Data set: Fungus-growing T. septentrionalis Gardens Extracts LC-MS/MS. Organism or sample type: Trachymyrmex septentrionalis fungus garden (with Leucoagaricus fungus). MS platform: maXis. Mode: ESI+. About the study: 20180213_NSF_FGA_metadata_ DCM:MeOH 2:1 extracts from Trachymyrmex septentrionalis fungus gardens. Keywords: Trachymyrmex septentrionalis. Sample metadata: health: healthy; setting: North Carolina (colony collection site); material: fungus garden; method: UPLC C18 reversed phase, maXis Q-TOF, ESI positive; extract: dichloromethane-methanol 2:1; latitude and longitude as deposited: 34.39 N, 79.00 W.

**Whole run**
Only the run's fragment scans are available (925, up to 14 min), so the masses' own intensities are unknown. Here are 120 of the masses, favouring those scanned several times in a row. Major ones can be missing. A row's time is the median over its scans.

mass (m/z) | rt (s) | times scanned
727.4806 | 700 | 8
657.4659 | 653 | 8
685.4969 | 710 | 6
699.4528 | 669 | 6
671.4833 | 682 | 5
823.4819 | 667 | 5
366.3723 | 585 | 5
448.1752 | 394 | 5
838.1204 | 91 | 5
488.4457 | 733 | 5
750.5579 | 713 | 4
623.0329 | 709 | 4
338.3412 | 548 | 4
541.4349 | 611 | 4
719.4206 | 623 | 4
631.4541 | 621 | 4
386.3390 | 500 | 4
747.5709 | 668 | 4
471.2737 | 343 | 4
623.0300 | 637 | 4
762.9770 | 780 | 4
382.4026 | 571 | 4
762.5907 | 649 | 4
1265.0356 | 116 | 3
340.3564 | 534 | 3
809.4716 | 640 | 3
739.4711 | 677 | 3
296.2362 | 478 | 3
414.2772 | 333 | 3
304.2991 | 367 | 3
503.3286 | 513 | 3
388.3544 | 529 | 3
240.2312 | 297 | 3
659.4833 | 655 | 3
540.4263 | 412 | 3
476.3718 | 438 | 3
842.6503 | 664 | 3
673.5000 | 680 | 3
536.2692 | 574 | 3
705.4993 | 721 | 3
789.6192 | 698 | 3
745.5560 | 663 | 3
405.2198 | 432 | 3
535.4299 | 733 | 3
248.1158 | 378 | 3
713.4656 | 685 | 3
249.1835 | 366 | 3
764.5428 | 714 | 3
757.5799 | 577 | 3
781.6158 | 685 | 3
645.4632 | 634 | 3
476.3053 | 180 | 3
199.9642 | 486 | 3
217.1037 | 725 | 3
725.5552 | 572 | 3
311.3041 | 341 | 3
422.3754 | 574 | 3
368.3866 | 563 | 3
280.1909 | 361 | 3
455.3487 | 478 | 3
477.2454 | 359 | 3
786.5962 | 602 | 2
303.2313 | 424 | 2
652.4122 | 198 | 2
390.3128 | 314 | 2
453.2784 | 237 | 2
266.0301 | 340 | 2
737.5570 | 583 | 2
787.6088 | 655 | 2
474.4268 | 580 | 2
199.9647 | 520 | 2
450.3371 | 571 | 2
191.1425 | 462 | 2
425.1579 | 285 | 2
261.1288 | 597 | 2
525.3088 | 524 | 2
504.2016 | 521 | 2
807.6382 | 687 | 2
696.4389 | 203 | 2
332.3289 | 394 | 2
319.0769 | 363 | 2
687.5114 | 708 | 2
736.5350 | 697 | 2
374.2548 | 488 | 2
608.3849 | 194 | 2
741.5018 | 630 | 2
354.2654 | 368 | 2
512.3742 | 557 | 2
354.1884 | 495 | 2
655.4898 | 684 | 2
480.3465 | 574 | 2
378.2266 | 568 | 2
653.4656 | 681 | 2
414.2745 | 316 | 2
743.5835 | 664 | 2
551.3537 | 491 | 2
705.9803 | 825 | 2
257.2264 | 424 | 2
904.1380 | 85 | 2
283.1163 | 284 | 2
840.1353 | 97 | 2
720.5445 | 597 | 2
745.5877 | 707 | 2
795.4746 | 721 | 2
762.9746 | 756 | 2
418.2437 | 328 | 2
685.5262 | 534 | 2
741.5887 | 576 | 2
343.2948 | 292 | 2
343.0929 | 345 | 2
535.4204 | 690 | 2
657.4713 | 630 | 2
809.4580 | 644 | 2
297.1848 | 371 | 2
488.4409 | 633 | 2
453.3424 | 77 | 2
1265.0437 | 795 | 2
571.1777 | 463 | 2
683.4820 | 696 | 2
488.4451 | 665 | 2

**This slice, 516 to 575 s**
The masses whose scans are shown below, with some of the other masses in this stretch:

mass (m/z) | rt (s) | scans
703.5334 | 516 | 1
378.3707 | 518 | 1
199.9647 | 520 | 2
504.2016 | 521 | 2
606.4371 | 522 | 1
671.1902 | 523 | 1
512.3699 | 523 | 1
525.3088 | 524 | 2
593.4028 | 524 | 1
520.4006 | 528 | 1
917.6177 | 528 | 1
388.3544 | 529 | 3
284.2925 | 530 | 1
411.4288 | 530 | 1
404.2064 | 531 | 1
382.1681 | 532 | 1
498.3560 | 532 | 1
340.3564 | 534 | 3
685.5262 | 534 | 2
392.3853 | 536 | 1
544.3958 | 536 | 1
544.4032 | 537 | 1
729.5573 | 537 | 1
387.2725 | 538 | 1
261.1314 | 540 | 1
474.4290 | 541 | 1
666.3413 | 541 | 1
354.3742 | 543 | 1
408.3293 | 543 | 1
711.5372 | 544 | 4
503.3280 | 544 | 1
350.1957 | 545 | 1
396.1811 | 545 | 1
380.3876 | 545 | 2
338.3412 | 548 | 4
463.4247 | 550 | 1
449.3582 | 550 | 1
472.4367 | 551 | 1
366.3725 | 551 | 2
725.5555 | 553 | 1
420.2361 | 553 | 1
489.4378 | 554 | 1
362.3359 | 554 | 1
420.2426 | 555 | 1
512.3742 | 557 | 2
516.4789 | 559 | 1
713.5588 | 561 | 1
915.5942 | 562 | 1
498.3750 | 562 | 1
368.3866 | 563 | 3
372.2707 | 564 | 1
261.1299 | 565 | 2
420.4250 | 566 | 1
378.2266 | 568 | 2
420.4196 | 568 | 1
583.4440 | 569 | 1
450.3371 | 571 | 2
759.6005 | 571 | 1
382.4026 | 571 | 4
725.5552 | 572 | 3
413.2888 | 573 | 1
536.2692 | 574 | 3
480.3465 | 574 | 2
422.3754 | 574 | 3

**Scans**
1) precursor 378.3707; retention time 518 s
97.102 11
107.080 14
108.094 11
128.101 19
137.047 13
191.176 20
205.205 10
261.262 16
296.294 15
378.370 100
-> By mass alone: 107.080 C3H11N2O2+, 97.102 C7H13+. No formula scored well. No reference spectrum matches.

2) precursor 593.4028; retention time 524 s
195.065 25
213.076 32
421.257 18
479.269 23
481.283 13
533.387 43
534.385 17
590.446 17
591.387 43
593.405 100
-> Ion formula C32H58NaO8+; adduct and structure open.

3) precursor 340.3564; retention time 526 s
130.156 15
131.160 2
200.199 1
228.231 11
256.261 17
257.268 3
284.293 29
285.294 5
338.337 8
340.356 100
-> Ion formula C22H46NO+; adduct and structure open. This scan alone may not settle the call.

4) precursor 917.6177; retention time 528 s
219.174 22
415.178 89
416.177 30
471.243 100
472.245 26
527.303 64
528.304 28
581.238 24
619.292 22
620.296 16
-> Best ion formula, uncertain: C56H85O10+. Estimated probability 0.58.
Peaks: 219.174: C15H23O+; 415.178: C23H27O7+; 416.177: C30H24O2+•; 527.303: C31H43O7+; 581.238: C32H37O10+; 619.292: C36H43O9+; 620.296: C36H44O9+•
Chance of each structure for C56H84O10 [M+H]+: CC(C)(C)c1cc(CCC(=O)OCC(CO)(COC(=O)CCc2cc(C(C)(C)C)c(O)c(C(C)(C)C)c2)COC(=O)CCc2cc(C(C)(C)C)c(O)c(C(C)(C)C)c2)cc(C(C)(C)C)c1O: 0.41; none of these: 0.59

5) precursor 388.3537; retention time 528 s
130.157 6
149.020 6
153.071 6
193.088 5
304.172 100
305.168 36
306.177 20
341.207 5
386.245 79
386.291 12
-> Ion formula C24H47NNaO+; adduct and structure open. This ion alone may not settle the call. Some main peaks are unassigned, so the spectrum may be mixed.

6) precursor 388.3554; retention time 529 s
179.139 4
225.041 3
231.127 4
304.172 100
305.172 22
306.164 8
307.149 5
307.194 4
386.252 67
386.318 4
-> Ion formula C24H47NNaO+; adduct and structure open. This ion alone may not settle the call. Some main peaks are unassigned, so the spectrum may be mixed.

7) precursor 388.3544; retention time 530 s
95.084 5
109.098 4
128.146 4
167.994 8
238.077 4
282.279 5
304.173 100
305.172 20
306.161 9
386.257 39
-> Ion formula C24H47NNaO+; adduct and structure open. This ion alone may not settle the call. Some main peaks are unassigned, so the spectrum may be mixed.

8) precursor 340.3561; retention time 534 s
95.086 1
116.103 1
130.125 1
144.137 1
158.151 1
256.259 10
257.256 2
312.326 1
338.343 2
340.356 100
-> Ion formula C22H46NO+; adduct and structure open.

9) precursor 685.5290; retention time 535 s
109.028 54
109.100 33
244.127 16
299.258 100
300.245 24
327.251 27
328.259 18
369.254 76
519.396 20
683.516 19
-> No formula scored well. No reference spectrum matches.

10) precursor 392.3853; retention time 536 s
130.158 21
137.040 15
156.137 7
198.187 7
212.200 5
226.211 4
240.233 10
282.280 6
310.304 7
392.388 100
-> [M+H]+ of C26H49NO; a weak lead is N-octyloctadeca-9,12-dienamide, CCCCCC=CCC=CCCCCCCCC(=O)NCCCCCCCC or something close to it.

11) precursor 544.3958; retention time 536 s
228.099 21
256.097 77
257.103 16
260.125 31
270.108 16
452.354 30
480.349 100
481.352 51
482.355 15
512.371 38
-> Best ion formula, uncertain: C33H54NO5+. Estimated probability 0.51.
Peaks: 228.099: C11H16O5+•; 256.097: C15H14NO3+; 452.354: C30H46NO2+ (C3H8O3 lost); 480.349: C31H46NO3+; 481.352: C31H47NO3+•; 512.371: C32H50NO4+ (CH4O lost)

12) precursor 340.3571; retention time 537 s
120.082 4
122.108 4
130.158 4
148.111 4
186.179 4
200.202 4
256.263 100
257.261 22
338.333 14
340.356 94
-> [M+H]+ of C22H45NO; a weak lead is N-hexylhexadecanamide, CCCCCCCCCCCCCCCC(=O)NCCCCCC or something close to it. This scan alone may not settle the call. Estimated probability 0.64.
Peaks: 256.263: C16H34NO+ (C6H12 lost); 340.356: precursor

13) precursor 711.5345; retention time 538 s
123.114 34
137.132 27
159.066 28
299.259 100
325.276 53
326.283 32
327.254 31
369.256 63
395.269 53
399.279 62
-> By mass alone: 137.132 C10H17+. No formula scored well. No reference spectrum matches.

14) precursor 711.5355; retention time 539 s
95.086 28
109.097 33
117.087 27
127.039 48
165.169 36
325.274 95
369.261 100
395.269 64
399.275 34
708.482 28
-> By mass alone: 95.086 C7H11+. No formula scored well. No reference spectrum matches.

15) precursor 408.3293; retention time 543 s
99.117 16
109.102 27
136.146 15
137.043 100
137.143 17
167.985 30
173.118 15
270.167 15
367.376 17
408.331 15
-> By mass alone: 109.102 C8H13+, 99.117 C7H15+. No formula scored well. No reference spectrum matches.

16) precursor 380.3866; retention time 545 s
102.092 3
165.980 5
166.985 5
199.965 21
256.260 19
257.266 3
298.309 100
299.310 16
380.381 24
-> Candidate ion formulas, none certain: C25H50NO+, score 0.30. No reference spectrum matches.

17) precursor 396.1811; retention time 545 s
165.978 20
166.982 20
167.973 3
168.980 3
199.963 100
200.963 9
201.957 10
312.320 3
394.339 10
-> C21H34NS3+; most likely C21H33NS3 as [M+H]+. No structure assigned.

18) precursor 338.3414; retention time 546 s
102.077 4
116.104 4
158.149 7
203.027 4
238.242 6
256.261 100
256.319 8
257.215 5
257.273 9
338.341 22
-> Best ion formula, uncertain: C22H44NO+. This scan alone may not settle the call.

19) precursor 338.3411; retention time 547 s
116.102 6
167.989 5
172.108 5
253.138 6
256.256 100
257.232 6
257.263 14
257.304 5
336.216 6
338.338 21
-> Ion formula C22H44NO+; adduct and structure open. This scan alone may not settle the call. Some main peaks are unassigned, so the spectrum may be mixed.

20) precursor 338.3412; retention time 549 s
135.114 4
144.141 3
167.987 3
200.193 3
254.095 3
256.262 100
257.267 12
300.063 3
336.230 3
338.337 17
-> Best ion formula, uncertain: C22H44NO+. Estimated probability 0.81.
Peaks: 256.262: C16H34NO+ (C6H10 lost)
Chance of each structure for C22H43NO [M+H]+: N-cyclohexylhexadecanamide, CCCCCCCCCCCCCCCC(=O)NC1CCCCC1: 0.26; none of these: 0.74

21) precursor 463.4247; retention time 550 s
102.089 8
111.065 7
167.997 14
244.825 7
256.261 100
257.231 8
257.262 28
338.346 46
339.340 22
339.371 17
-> Best ion formula, uncertain: C29H55N2O2+. This scan alone may not settle the call.

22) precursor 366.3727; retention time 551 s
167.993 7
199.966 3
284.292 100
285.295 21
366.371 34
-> Best ion formula, uncertain: C24H48NO+. This scan alone may not settle the call.

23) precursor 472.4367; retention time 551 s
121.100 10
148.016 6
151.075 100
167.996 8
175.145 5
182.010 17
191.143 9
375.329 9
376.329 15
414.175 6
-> Best ion formula, uncertain: C28H58NO4+. Estimated probability 0.58.
Peaks: 151.075: C9H11O2+; 191.143: C13H19O+
Chance of each structure for C28H54O4 [M+NH4]+: 10-octadecoxy-10-oxodecanoic acid, CCCCCCCCCCCCCCCCCCOC(=O)CCCCCCCCC(=O)O: 0.18; 10-(16-methylheptadecoxy)-10-oxodecanoic acid, CC(C)CCCCCCCCCCCCCCCOC(=O)CCCCCCCCC(=O)O: 0.09; 1-O-ethyl 10-O-hexadecyl decanedioate, CCCCCCCCCCCCCCCCOC(=O)CCCCCCCCC(=O)OCC: 0.04; dinonyl decanedioate, CCCCCCCCCOC(=O)CCCCCCCCC(=O)OCCCCCCCCC: 0.03; none of these: 0.66

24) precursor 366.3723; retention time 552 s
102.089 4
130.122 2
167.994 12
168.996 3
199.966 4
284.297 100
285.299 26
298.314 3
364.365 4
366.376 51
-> Candidate ion formulas, none certain: C24H48NO+, score 0.46. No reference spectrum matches.

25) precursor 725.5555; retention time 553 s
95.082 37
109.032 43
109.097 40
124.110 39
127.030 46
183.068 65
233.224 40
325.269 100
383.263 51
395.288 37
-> No formula scored well. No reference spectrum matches.

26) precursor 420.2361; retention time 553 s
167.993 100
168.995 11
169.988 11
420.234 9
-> C24H38NOS2+; most likely C24H37NOS2 as [M+H]+. No structure assigned. Estimated probability 0.71.
Peaks: 167.993: C7H6NS2+
Chance of each structure for C24H37NOS2 [M+H]+: CCCCCCCCCCCCCCCCC(=O)Sc1nc2ccccc2s1 (in silico): 0.20; none of these: 0.80

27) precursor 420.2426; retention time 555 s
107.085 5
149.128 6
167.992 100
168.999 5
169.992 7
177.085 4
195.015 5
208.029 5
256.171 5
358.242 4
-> By mass alone: 149.128 C6H17N2O2+, 107.085 C8H11+. No formula scored well. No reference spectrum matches.

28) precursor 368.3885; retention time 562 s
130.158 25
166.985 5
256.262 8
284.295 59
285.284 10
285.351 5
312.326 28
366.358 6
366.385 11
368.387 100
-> Best ion formula, uncertain: C24H50NO+. Estimated probability 0.84.
Peaks: 130.158: C8H20N+; 256.262: C16H34NO+ (C8H16 lost); 284.295: C18H38NO+ (C6H12 lost); 312.326: C20H42NO+ (C4H8 lost); 368.387: precursor

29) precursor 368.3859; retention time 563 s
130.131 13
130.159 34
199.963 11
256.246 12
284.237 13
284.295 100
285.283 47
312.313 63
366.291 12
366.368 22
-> By mass alone: 130.159 C8H20N+. No formula scored well. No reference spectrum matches.

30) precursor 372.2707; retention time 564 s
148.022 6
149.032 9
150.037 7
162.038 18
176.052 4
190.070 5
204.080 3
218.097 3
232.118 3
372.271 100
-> Likely 2-[(Z)-heptadec-8-enyl]-1,3-benzothiazole, CCCCCCCCC=CCCCCCCCc1nc2ccccc2s1 or a close isomer (C24H37NS, [M+H]+). Estimated probability 0.74.
Peaks: 148.022: C8H6NS+; 150.037: C8H8NS+; 162.038: C9H8NS+; 176.052: C10H10NS+ (C14H28 lost); 190.070: C11H12NS+ (C13H26 lost); 372.271: precursor

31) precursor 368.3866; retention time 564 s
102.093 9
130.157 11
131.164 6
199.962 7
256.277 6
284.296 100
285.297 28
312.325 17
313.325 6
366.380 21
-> Neutral losses: C4H8 to 312.325. Candidate ion formulas, none certain: C24H50NO+, score 0.31. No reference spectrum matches.

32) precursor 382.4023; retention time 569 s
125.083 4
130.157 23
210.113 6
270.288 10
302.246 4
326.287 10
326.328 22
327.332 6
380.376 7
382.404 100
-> Best ion formula, uncertain: C25H52NO+. This scan alone may not settle the call.

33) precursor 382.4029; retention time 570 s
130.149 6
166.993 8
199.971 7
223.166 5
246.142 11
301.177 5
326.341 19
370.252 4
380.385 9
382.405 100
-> Best ion formula, uncertain: C25H52NO+.

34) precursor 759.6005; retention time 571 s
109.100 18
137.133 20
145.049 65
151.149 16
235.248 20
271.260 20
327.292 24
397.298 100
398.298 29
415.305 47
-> By mass alone: 151.149 C11H19+, 137.133 C10H17+. No formula scored well. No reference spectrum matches.

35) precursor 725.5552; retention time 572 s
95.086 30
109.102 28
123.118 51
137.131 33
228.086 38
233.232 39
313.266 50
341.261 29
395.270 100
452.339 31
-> By mass alone: 123.118 C9H15+, 109.102 C8H13+, 95.086 C7H11+. No formula scored well. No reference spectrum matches.

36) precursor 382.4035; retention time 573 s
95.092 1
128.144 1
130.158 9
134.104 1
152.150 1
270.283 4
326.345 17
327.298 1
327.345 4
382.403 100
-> Best ion formula, uncertain: C25H52NO+. This scan alone may not settle the call.

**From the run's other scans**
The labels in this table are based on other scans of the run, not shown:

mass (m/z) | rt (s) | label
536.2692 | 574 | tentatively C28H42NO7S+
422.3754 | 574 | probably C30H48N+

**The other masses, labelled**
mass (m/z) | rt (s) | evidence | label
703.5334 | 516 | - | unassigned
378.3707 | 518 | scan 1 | unassigned
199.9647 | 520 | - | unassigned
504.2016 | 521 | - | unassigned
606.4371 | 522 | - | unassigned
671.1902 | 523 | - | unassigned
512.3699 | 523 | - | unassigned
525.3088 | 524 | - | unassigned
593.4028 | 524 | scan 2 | probably C32H58NaO8+
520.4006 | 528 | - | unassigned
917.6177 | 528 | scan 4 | tentatively C56H85O10+
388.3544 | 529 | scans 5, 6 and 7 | probably C24H47NNaO+ (the spectrum may be mixed)
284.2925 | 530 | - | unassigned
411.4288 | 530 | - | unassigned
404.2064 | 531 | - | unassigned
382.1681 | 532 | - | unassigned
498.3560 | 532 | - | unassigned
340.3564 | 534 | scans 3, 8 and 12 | tentatively N-hexylhexadecanamide or an isomer, C22H45NO [M+H]+, usually a lab contaminant
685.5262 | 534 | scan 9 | unassigned
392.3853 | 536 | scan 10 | tentatively N-octyloctadeca-9,12-dienamide or an isomer, C26H49NO [M+H]+
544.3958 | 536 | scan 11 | tentatively C33H54NO5+
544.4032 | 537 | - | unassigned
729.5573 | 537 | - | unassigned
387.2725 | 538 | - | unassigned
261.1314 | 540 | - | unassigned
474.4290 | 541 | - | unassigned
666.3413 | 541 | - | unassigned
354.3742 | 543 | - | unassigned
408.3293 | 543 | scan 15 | unassigned
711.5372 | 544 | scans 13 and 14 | unassigned
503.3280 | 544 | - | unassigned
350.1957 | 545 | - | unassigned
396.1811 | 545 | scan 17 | probably C21H33NS3 [M+H]+
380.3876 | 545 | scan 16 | unassigned
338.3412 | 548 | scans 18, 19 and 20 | tentatively C22H44NO+
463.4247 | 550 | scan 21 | tentatively C29H55N2O2+
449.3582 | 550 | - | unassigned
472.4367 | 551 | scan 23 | tentatively C28H58NO4+
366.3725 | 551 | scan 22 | tentatively C24H48NO+
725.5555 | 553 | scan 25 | unassigned
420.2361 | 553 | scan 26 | probably C24H37NOS2 [M+H]+
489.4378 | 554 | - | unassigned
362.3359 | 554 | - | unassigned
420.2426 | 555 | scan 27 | unassigned
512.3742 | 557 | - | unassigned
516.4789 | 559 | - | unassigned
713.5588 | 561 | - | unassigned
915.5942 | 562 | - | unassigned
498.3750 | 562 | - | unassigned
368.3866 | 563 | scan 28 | tentatively C24H50NO+
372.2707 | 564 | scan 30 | likely 2-[(Z)-heptadec-8-enyl]-1,3-benzothiazole or an isomer, C24H37NS [M+H]+, usually a lab contaminant
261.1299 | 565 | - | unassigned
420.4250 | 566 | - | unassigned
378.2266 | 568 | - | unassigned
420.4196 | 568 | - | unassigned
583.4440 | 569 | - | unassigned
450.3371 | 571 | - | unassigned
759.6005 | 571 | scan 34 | unassigned
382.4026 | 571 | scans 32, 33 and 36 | tentatively C25H52NO+
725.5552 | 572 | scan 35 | unassigned
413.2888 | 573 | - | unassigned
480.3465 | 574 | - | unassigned